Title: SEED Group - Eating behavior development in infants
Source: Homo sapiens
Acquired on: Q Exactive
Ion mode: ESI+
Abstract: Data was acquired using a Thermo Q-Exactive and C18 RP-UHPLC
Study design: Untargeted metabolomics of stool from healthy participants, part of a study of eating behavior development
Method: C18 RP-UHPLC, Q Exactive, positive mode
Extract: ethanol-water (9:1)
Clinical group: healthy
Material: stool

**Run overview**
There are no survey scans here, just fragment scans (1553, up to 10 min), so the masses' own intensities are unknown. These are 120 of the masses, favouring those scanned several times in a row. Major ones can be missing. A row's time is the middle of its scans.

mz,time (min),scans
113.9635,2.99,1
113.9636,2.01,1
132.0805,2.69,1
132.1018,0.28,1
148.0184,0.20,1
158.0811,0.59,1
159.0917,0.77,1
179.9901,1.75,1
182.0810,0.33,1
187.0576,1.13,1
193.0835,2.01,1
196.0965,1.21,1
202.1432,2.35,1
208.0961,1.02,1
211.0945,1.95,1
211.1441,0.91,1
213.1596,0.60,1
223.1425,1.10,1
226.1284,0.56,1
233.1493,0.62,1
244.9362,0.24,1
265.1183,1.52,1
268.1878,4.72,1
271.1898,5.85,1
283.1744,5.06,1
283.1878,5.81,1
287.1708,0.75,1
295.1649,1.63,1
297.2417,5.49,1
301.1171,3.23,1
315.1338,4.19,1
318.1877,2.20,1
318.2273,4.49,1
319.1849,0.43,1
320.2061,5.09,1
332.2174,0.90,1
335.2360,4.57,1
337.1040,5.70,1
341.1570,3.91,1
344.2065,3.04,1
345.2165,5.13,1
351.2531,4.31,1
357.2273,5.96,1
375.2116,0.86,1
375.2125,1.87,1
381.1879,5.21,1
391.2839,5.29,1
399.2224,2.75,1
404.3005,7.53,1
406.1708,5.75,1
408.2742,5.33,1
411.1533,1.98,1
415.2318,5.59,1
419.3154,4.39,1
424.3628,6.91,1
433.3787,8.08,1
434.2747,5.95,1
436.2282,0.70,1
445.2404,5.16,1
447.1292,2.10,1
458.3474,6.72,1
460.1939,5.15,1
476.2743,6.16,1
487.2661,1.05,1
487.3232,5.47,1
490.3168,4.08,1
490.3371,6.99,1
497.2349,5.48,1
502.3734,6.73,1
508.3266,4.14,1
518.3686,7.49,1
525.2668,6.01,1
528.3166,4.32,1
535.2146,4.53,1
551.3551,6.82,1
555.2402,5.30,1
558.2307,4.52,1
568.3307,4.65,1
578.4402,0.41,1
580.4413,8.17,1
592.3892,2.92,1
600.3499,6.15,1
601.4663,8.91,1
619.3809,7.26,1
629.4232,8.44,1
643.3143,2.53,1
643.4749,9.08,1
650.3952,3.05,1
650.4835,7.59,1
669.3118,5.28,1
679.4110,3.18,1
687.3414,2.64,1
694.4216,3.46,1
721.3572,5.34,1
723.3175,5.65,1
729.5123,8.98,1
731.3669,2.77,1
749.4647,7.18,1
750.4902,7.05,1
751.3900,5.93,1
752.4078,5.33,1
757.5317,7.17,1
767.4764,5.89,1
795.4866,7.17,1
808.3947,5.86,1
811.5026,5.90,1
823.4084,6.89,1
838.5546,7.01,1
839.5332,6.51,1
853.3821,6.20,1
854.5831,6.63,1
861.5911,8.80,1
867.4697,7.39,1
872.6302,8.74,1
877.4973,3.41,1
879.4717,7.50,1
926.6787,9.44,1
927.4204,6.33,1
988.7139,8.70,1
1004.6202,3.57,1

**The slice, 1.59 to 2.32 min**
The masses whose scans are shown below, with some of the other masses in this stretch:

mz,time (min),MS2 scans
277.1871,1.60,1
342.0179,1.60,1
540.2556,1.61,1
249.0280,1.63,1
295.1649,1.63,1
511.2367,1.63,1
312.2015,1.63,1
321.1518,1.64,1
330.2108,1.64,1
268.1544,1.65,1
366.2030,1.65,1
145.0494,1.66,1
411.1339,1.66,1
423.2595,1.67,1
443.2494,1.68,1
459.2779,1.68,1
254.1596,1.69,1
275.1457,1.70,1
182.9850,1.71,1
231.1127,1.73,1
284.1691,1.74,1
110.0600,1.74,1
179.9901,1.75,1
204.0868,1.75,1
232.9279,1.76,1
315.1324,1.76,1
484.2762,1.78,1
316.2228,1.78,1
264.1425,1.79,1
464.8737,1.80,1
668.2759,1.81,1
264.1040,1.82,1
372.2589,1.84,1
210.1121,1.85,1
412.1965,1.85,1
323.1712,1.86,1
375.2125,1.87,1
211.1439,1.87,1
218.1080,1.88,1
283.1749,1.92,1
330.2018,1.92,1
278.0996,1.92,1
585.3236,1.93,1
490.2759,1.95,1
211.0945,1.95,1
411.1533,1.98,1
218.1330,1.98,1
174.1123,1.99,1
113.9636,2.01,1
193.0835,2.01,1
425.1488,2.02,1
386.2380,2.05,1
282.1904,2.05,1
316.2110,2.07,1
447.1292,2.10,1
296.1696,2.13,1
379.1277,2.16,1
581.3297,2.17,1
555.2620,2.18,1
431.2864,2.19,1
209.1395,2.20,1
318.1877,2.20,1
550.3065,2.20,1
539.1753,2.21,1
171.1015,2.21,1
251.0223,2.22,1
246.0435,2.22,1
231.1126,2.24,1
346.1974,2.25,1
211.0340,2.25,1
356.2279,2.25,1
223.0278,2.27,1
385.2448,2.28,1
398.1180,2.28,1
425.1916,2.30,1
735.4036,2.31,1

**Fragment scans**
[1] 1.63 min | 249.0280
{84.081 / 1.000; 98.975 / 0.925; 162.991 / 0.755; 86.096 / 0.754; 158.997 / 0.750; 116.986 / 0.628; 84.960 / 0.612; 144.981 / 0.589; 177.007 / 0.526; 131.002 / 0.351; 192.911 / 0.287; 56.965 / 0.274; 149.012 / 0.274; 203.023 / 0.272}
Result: Likely calcium adduct ion: CaC7H13O7+. Confidence 0.58.

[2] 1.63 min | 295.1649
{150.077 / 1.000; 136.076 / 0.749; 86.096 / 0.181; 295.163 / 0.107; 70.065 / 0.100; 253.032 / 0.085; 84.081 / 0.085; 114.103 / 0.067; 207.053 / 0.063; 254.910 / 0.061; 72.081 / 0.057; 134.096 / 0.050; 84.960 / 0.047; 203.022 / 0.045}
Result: Ion C15H23N2O4+, likely [M+H]+ of C15H22N2O4; structure open. Confidence 0.85.
Peaks:
295.163 precursor
136.076 C8H10NO+ (C7H13NO3 lost)
134.096 C9H12N+ (C6H11NO4 lost)
86.096 C5H12N+
84.081 C5H10N+
72.081 C4H10N+
70.065 C4H8N+

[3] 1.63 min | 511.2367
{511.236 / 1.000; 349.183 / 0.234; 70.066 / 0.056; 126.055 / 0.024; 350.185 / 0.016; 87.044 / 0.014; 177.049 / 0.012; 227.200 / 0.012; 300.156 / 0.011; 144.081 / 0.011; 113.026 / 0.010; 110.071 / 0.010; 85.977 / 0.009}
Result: Neutral losses: C6H10O5 to 349.183. Low-mass fragments fit 126.055 C6H8NO2+, 87.044 C4H7O2+, 70.066 C4H8N+. Often a marker: 70.066 (proline immonium); isomers are possible. No confident formula. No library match.

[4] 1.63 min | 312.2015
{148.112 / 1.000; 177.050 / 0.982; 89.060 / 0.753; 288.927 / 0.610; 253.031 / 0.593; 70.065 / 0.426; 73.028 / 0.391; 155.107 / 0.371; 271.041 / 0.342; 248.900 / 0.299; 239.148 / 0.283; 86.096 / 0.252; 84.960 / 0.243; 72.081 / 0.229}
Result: Tentative composition C13H30NO7+. A better scan would help confirm this. Confidence 0.76.
Peaks:
239.148 C10H23O6+ (C3H7NO lost)
155.107 C9H15O2+
89.060 C4H9O2+
73.028 C3H5O2+

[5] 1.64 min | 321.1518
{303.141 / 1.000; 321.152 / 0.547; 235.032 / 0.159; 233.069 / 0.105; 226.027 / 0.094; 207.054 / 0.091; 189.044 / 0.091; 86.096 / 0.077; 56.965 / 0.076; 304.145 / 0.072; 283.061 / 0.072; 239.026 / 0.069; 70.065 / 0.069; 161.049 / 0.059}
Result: Neutral losses: H2O to 303.141. Low-mass fragments fit 86.096 C5H12N+, 70.065 C4H8N+. No confident formula. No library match.

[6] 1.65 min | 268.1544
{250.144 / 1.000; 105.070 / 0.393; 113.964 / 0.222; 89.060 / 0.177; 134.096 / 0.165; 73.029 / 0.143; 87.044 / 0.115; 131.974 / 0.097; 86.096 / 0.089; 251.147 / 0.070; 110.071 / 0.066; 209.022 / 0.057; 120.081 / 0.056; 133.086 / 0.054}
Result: Ion C14H22NO4+, likely [M+H]+ of C14H21NO4; structure open. Confidence 0.80.
Peaks:
250.144 C14H20NO3+ (H2O lost)
134.096 C9H12N+ (C5H10O4 lost)
120.081 C8H10N+ (C6H12O4 lost)
105.070 C8H9+ (C6H13NO4 lost)
87.044 C4H7O2+ (C10H15NO2 lost)
86.096 C5H12N+ (C9H10O4 lost)
73.029 C3H5O2+ (C11H17NO2 lost)

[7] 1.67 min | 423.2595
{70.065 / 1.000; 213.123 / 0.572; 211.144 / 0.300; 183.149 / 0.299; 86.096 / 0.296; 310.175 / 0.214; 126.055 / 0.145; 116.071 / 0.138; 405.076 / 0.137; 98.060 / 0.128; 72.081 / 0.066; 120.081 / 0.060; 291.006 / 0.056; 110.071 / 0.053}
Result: Ion C21H35N4O5+, likely [M+H]+ of C21H34N4O5; structure open. Confidence 0.98. Class: Polypeptides.
Possible structures for C21H34N4O5 [M+H]+ (probability):
CC(C)CC(N)C(=O)N1CCCC1C(=O)N1CCCC1C(=O)N1CCCC1C(=O)O (in silico) (0.12)
CCC(C)C(N)C(=O)N1CCCC1C(=O)N1CCCC1C(=O)N1CCCC1C(=O)O (in silico) (0.09)
something else (0.79)
Peaks:
310.175 C15H24N3O4+ (C6H11NO lost)
213.123 C10H17N2O3+
211.144 C11H19N2O2+
183.149 C10H19N2O+
126.055 C6H8NO2+
120.081 C8H10N+
116.071 C5H10NO2+
110.071 C5H8N3+
98.060 C5H8NO+
86.096 C5H12N+
72.081 C4H10N+
70.065 C4H8N+

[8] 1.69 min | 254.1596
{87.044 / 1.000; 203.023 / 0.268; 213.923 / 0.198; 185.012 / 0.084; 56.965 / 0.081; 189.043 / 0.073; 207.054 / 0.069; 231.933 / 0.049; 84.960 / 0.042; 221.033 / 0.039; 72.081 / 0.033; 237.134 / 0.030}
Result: Ion C10H24NO6+, likely [M+NH4]+ of C10H20O6; structure open. Confidence 0.97.
Possible structures for C10H20O6 [M+NH4]+ (probability):
2-[2-[2-(2-hydroxyethoxy)ethoxy]ethoxy]ethyl acetate, CC(=O)OCCOCCOCCOCCO (in silico) (0.16)
1,4,7,10,13-pentaoxacyclopentadecan-2-ol, OC1COCCOCCOCCOCCO1 (0.04)
something else (0.80)
Peaks:
87.044 C4H7O2+

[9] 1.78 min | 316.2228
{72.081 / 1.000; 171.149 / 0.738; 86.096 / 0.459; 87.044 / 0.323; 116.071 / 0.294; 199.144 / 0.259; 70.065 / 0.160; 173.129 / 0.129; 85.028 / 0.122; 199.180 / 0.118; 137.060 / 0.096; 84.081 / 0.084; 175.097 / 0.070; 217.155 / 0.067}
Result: [M+H]+ of C15H29N3O4; a weak lead is CC(C)C(N)C(=O)NC(C(=O)NC(C(=O)O)C(C)C)C(C)C or something close to it. Confidence 0.68. Class: Polypeptides.
Peaks:
217.155 C10H21N2O3+ (C5H9NO lost)
199.180 C11H23N2O+ (C4H7NO3 lost)
199.144 C10H19N2O2+ (C5H11NO2 lost)
175.097 C8H15O4+ (C7H15N3 lost)
173.129 C8H17N2O2+ (C7H13NO2 lost)
171.149 C9H19N2O+ (C6H11NO3 lost)
137.060 C8H9O2+
116.071 C5H10NO2+
87.044 C4H7O2+
86.096 C5H12N+
85.028 C4H5O2+
84.081 C5H10N+
72.081 C4H10N+
70.065 C4H8N+

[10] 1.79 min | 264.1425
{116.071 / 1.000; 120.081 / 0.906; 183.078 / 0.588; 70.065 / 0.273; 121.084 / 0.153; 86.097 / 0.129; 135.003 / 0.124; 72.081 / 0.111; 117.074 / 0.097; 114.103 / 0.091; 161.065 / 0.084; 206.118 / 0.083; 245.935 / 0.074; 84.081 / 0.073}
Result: Low-mass fragments fit 120.081 C8H10N+, 116.071 C5H10NO2+, 114.103 C5H12N3+, 86.097 C5H12N+, 84.081 C5H10N+, 72.081 C4H10N+, 70.065 C4H8N+. Often a marker: 120.081 (phenylalanine immonium), 70.065 (proline immonium); isomers are possible. No confident formula. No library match.

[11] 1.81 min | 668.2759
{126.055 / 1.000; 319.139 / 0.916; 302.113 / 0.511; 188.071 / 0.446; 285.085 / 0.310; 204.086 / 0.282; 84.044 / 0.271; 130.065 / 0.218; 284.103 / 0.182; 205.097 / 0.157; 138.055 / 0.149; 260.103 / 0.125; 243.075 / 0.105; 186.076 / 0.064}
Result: Ion C29H42N5O13+, likely [M+H]+ of C29H41N5O13; structure open. Confidence 0.92.
Peaks:
302.113 C15H16N3O4+
284.103 C15H14N3O3+
260.103 C13H14N3O3+
243.075 C11H9N5O2+•
205.097 C11H13N2O2+
204.086 C8H14NO5+
188.071 C11H10NO2+
186.076 C8H12NO4+
138.055 C7H8NO2+
130.065 C9H8N+
126.055 C6H8NO2+
84.044 C4H6NO+

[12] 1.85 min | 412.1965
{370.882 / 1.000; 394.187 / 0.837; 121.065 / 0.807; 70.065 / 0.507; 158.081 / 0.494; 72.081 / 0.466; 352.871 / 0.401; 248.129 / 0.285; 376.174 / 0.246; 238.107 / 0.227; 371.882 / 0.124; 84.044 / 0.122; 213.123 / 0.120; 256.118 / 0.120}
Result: Ion C20H30NO8+, likely [M+H]+ of C20H29NO8; structure open. Confidence 0.89.
Peaks:
394.187 C20H28NO7+ (H2O lost)
376.174 C20H26NO6+ (2 H2O lost)
256.118 C12H18NO5+ (C8H12O3 lost)
248.129 C14H18NO3+ (C6H12O5 lost)
238.107 C12H16NO4+ (C8H14O4 lost)
158.081 C7H12NO3+
121.065 C8H9O+
84.044 C4H6NO+
72.081 C4H10N+
70.065 C4H8N+

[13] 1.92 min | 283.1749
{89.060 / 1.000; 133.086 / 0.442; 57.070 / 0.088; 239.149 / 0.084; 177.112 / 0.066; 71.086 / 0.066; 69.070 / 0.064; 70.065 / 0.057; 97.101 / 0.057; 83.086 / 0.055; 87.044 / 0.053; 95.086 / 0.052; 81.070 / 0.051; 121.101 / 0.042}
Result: Ion formula C12H27O7+; adduct and structure open. Confidence 1.00. Class: Organooxygen compounds.
Peaks:
239.149 C10H23O6+ (C2H4O lost)
177.112 C8H17O4+ (C4H10O3 lost)
121.101 C9H13+
97.101 C7H13+
95.086 C7H11+
89.060 C4H9O2+ (C8H18O5 lost)
87.044 C4H7O2+
83.086 C6H11+
81.070 C6H9+
71.086 C5H11+
69.070 C5H9+
57.070 C4H9+

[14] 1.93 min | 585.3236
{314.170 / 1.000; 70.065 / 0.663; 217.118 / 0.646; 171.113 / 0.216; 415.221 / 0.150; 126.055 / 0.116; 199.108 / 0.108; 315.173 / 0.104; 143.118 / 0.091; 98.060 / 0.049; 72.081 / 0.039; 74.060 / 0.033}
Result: Ion C26H45N6O9+, likely [M+H]+ of C26H44N6O9; structure open. Confidence 0.99. Class: Polypeptides.
Peaks:
415.221 C23H31N2O5+
314.170 C14H24N3O5+
217.118 C9H17N2O4+
199.108 C9H15N2O3+
171.113 C8H15N2O2+
143.118 C7H15N2O+
126.055 C6H8NO2+
98.060 C5H8NO+
70.065 C4H8N+

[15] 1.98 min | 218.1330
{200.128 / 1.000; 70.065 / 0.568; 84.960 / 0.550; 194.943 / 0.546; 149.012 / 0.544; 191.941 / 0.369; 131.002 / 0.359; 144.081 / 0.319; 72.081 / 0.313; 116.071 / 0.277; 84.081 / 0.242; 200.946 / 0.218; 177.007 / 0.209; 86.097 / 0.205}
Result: Low-mass fragments fit 86.097 C5H12N+, 84.081 C5H10N+, 72.081 C4H10N+, 70.065 C4H8N+. Often a marker: 86.097 (leucine or isoleucine immonium), 84.081 (lysine or pipecolate immonium), 70.065 (proline immonium); isomers are possible. No confident formula. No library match.

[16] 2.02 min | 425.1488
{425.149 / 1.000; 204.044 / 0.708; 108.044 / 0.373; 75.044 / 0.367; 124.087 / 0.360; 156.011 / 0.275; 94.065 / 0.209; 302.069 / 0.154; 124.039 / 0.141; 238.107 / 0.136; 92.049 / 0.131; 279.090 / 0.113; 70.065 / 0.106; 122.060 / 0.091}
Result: Ion C18H25N4O6S+, likely [M+H]+ of C18H24N4O6S; structure open. Confidence 0.90.
Possible structures for C18H24N4O6S [M+H]+ (probability):
Cc1cc(C)nc(NS(=O)(=O)c2ccc(NC3OC(C)C(O)C(O)C3O)cc2)n1 (in silico) (0.21)
something else (0.79)
Peaks:
425.149 precursor
302.069 C12H16NO6S+ (C6H9N3 lost)
279.090 C12H15N4O2S+ (C6H10O4 lost)
238.107 C12H16NO4+ (C6H9N3O2S lost)
156.011 C6H6NO2S+
124.087 C6H10N3+
124.039 C6H6NO2+
122.060 C7H8NO+
108.044 C6H6NO+
94.065 C6H8N+
92.049 C6H6N+
75.044 C3H7O2+
70.065 C4H8N+

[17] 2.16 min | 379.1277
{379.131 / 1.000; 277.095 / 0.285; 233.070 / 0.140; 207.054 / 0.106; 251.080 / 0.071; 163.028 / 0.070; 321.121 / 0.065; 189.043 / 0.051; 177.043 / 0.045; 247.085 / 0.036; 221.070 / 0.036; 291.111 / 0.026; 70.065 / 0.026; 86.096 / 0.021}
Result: Likely metal adduct ion. Confidence 0.53.

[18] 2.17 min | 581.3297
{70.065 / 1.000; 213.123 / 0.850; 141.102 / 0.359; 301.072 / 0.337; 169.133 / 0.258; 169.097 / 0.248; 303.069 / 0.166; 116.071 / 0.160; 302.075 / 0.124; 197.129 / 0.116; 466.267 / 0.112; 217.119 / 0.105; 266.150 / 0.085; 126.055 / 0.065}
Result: Ion C27H45N6O8+, likely [M+H]+ of C27H44N6O8; structure open. Confidence 0.99. Class: Polypeptides.
Possible structures for C27H44N6O8 [M+H]+ (probability):
CC(N)C(=O)N1CCCC1C(=O)N1CCCC1C(=O)NC(C(=O)NC(C(=O)N1CCCC1C(=O)O)C(C)O)C(C)C (in silico) (0.15)
something else (0.85)
Peaks:
466.267 C22H36N5O6+ (C5H9NO2 lost)
301.072 C17H9N4O2+
266.150 C13H20N3O3+
213.123 C10H17N2O3+
197.129 C10H17N2O2+
169.133 C9H17N2O+
169.097 C8H13N2O2+
141.102 C7H13N2O+
126.055 C6H8NO2+
116.071 C5H10NO2+
70.065 C4H8N+

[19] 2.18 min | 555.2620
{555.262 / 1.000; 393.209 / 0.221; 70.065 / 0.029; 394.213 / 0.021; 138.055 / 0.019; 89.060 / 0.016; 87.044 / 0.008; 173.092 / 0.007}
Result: Neutral losses: C6H10O5 to 393.209. Low-mass fragments fit 138.055 C7H8NO2+, 89.060 C4H9O2+, 70.065 C4H8N+. No confident formula. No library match.

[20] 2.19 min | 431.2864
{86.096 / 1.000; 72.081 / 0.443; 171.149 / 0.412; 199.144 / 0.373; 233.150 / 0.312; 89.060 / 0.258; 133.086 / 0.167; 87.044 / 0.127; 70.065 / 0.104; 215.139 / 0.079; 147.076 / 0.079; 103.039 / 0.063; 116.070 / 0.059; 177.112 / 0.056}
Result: Ion C20H39N4O6+, likely [M+H]+ of C20H38N4O6; structure open. Confidence 0.97.
Peaks:
233.150 C10H21N2O4+ (C10H18N2O2 lost)
215.139 C10H19N2O3+
199.144 C10H19N2O2+
177.112 C8H17O4+
171.149 C9H19N2O+
147.076 C5H11N2O3+
116.070 C5H10NO2+
103.039 C4H7O3+
89.060 C4H9O2+
87.044 C4H7O2+
86.096 C5H12N+
72.081 C4H10N+
70.065 C4H8N+

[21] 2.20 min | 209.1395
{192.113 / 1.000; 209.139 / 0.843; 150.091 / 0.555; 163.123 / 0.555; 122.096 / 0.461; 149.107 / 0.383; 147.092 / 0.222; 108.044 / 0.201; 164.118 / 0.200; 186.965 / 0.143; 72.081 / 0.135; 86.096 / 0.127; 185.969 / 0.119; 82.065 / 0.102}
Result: Ion formula C10H17N4O+; adduct and structure open. Confidence 0.99.
Peaks:
209.139 precursor
192.113 C10H14N3O+ (NH3 lost)
164.118 C9H14N3+ (CH3NO lost)
150.091 C9H12NO+ (CH5N3 lost)
149.107 C9H13N2+ (CH4N2O lost)
147.092 C9H11N2+ (CH6N2O lost)
122.096 C8H12N+ (C2H5N3O lost)
108.044 C6H6NO+ (C4H11N3 lost)
86.096 C5H12N+ (C5H5N3O lost)
82.065 C5H8N+ (C5H9N3O lost)
72.081 C4H10N+ (C6H7N3O lost)

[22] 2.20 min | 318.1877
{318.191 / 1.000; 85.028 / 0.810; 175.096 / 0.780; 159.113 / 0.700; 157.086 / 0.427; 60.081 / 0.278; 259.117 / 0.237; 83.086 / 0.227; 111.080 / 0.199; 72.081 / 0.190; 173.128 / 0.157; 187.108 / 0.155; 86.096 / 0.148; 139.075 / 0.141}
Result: Low-mass fragments fit 111.080 C7H11O+, 86.096 C5H12N+, 85.028 C4H5O2+, 83.086 C6H11+, 72.081 C4H10N+, 60.081 C3H10N+. Often a marker: 86.096 (leucine or isoleucine immonium), 85.028 (the acylcarnitine marker); isomers are possible. No confident formula. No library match.

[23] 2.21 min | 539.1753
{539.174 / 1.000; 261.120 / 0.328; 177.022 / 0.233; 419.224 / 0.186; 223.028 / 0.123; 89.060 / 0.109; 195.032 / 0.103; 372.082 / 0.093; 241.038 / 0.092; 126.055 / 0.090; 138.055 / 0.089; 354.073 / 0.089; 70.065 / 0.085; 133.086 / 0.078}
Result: Low-mass fragments fit 138.055 C7H8NO2+, 126.055 C6H8NO2+, 89.060 C4H9O2+, 70.065 C4H8N+. Often a marker: 89.060 (polyethylene glycol unit), 70.065 (proline immonium); isomers are possible. No confident formula. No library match.

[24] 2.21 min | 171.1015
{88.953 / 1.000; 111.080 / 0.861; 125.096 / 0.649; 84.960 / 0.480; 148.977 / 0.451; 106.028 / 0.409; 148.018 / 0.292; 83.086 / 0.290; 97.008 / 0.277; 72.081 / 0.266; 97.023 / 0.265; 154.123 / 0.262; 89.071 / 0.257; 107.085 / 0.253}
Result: Neutral losses: CH2O2 to 125.096, C2H4O2 to 111.080, CH2O2 + H2O to 107.085. Low-mass fragments fit 125.096 C8H13O+, 111.080 C7H11O+, 107.085 C8H11+, 83.086 C6H11+. No confident formula. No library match.

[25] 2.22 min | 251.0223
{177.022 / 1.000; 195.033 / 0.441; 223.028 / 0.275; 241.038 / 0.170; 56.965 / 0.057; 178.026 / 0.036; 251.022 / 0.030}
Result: Likely calcium adduct ion: CaC10H11O5+. Confidence 0.95.

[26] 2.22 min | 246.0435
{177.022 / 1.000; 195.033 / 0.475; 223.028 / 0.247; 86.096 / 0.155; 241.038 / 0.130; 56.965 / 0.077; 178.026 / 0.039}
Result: Likely calcium adduct ion: CaC11H12NO3+. Confidence 0.63.

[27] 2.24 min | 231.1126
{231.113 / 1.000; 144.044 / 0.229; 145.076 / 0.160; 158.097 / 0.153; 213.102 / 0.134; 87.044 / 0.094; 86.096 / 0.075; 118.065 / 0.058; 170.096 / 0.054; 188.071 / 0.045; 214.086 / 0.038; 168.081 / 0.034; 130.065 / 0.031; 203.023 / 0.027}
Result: Ion C13H15N2O2+, likely [M+H]+ of C13H14N2O2; structure open. Confidence 0.75. Class: Indoles and derivatives.
Peaks:
231.113 precursor
214.086 C13H12NO2+ (NH3 lost)
213.102 C13H13N2O+ (H2O lost)
188.071 C11H10NO2+ (C2H5N lost)
170.096 C12H12N+ (CH3NO2 lost)
168.081 C12H10N+ (CH5NO2 lost)
158.097 C11H12N+ (C2H3NO2 lost)
145.076 C9H9N2+ (C4H6O2 lost)
144.044 C9H6NO+ (C4H9NO lost)
130.065 C9H8N+ (C4H7NO2 lost)
118.065 C8H8N+ (C5H7NO2 lost)
87.044 C4H7O2+ (C9H8N2 lost)

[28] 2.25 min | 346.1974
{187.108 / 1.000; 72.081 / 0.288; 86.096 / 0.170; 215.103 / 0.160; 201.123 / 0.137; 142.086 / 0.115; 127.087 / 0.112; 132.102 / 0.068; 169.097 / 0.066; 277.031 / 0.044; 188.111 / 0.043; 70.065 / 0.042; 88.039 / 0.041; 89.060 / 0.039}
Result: [M+H]+ of C15H27N3O6; a weak lead is Asp-Val-Leu, CC(C)CC(NC(=O)C(NC(=O)C(N)CC(=O)O)C(C)C)C(=O)O or something close to it. Confidence 0.51. Class: Polypeptides.
Possible structures for C15H27N3O6 [M+H]+ (probability):
Asp-Val-Leu, CC(C)CC(NC(=O)C(NC(=O)C(N)CC(=O)O)C(C)C)C(=O)O (0.20)
Asp-Val-Ile, CCC(C)C(NC(=O)C(NC(=O)C(N)CC(=O)O)C(C)C)C(=O)O (0.12)
something else (0.68)
Peaks:
215.103 C9H15N2O4+ (C6H13NO2 lost)
201.123 C9H17N2O3+ (C6H11NO3 lost)
187.108 C8H15N2O3+ (C7H13NO3 lost)
169.097 C8H13N2O2+ (C7H15NO4 lost)
142.086 C7H12NO2+
132.102 C6H14NO2+
127.087 C6H11N2O+
88.039 C3H6NO2+
86.096 C5H12N+
72.081 C4H10N+
70.065 C4H8N+

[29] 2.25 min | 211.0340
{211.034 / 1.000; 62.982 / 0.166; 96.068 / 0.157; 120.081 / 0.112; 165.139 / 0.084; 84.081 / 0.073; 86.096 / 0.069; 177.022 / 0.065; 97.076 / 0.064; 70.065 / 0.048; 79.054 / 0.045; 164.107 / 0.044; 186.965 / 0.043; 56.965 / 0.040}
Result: No confident formula. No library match.

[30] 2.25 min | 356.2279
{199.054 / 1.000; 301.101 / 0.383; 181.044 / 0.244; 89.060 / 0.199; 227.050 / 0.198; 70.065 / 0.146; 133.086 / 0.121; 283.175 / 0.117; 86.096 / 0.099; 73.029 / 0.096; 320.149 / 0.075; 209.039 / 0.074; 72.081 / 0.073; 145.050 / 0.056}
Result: Tentative composition C15H34NO8+. Another ion of the same compound would help confirm this. Much of the strong signal is not assigned to this ion.

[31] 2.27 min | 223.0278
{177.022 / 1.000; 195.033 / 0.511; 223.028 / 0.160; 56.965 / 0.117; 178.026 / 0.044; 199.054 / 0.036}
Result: Likely calcium adduct ion: CaC9H11O4+. Confidence 0.56.

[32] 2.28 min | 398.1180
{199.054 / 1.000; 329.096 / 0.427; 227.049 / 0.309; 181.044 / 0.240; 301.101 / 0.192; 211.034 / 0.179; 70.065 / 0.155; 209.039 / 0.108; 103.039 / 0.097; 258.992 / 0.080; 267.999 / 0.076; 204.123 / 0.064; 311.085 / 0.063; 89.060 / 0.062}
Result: Low-mass fragments fit 103.039 C4H7O3+, 89.060 C4H9O2+, 70.065 C4H8N+. Often a marker: 70.065 (proline immonium); isomers are possible. No confident formula. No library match.

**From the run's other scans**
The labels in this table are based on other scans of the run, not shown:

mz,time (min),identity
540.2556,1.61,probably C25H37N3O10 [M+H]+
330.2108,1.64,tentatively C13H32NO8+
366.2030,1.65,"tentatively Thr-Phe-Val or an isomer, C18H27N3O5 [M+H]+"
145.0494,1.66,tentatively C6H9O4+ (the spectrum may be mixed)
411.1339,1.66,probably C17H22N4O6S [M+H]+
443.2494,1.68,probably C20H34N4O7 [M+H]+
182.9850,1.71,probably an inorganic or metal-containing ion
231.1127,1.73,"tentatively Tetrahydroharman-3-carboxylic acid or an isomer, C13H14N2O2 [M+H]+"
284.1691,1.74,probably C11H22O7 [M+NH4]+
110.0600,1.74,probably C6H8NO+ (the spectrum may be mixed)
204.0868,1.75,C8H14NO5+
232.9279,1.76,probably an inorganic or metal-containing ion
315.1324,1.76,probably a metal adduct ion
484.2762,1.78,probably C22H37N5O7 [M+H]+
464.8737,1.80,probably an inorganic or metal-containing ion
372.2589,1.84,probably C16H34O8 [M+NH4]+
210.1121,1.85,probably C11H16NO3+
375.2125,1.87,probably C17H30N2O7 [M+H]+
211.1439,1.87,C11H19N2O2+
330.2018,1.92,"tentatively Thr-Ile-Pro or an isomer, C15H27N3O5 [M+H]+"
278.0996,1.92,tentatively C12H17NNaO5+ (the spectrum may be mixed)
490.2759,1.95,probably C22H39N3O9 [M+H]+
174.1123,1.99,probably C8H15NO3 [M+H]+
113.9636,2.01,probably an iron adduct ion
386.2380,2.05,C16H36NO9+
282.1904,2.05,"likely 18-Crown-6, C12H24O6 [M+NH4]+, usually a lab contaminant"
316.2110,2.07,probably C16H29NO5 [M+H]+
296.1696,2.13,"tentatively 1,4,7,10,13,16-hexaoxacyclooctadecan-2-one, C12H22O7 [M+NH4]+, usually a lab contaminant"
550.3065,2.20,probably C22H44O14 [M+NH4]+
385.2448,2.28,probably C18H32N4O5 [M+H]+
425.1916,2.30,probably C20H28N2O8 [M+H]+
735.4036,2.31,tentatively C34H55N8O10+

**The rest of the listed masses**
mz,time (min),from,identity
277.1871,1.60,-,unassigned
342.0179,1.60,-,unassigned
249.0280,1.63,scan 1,probably a calcium adduct ion
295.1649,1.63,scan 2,probably C15H22N2O4 [M+H]+
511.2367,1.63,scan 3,unassigned
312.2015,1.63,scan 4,tentatively C13H30NO7+
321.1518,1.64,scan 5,unassigned
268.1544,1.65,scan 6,probably C14H21NO4 [M+H]+
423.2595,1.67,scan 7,probably C21H34N4O5 [M+H]+
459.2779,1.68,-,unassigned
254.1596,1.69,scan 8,probably C10H20O6 [M+NH4]+
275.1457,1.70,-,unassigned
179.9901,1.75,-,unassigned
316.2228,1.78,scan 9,"tentatively CC(C)C(N)C(=O)NC(C(=O)NC(C(=O)O)C(C)C)C(C)C or an isomer, C15H29N3O4 [M+H]+"
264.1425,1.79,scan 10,unassigned
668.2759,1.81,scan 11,probably C29H41N5O13 [M+H]+
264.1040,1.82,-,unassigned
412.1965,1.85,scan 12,probably C20H29NO8 [M+H]+
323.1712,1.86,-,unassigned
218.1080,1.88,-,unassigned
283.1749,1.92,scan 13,C12H27O7+
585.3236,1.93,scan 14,probably C26H44N6O9 [M+H]+
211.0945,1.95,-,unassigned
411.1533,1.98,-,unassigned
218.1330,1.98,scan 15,unassigned
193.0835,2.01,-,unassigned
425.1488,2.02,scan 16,probably C18H24N4O6S [M+H]+
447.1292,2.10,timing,probably [M+Na]+ of the molecule that gives 425.1488 (C18H24N4O6S)
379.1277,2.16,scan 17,probably a metal adduct ion
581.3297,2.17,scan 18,probably C27H44N6O8 [M+H]+
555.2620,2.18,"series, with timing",probably [M+Na]+ of the molecule that gives 550.3065 (C22H44O14)
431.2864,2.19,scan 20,probably C20H38N4O6 [M+H]+
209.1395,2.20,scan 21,C10H17N4O+
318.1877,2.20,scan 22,unassigned
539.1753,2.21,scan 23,unassigned
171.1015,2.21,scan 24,unassigned
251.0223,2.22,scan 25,probably a calcium adduct ion
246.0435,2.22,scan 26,probably a calcium adduct ion
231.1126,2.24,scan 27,probably C13H14N2O2 [M+H]+
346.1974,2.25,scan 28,"tentatively Asp-Val-Leu or an isomer, C15H27N3O6 [M+H]+"
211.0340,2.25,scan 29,unassigned
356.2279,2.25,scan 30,tentatively C15H34NO8+ (the spectrum may be mixed)
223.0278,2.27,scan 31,probably a calcium adduct ion
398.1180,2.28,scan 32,unassigned

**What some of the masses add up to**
- At 2.02 min, 2 masses probably come from one molecule, C18H24N4O6S: 425.1488 [M+H]+ and 447.1292 [M+Na]+.
- At 2.20 min, 2 masses probably come from one molecule, C22H44O14: 550.3065 [M+NH4]+ and 555.2620 [M+Na]+.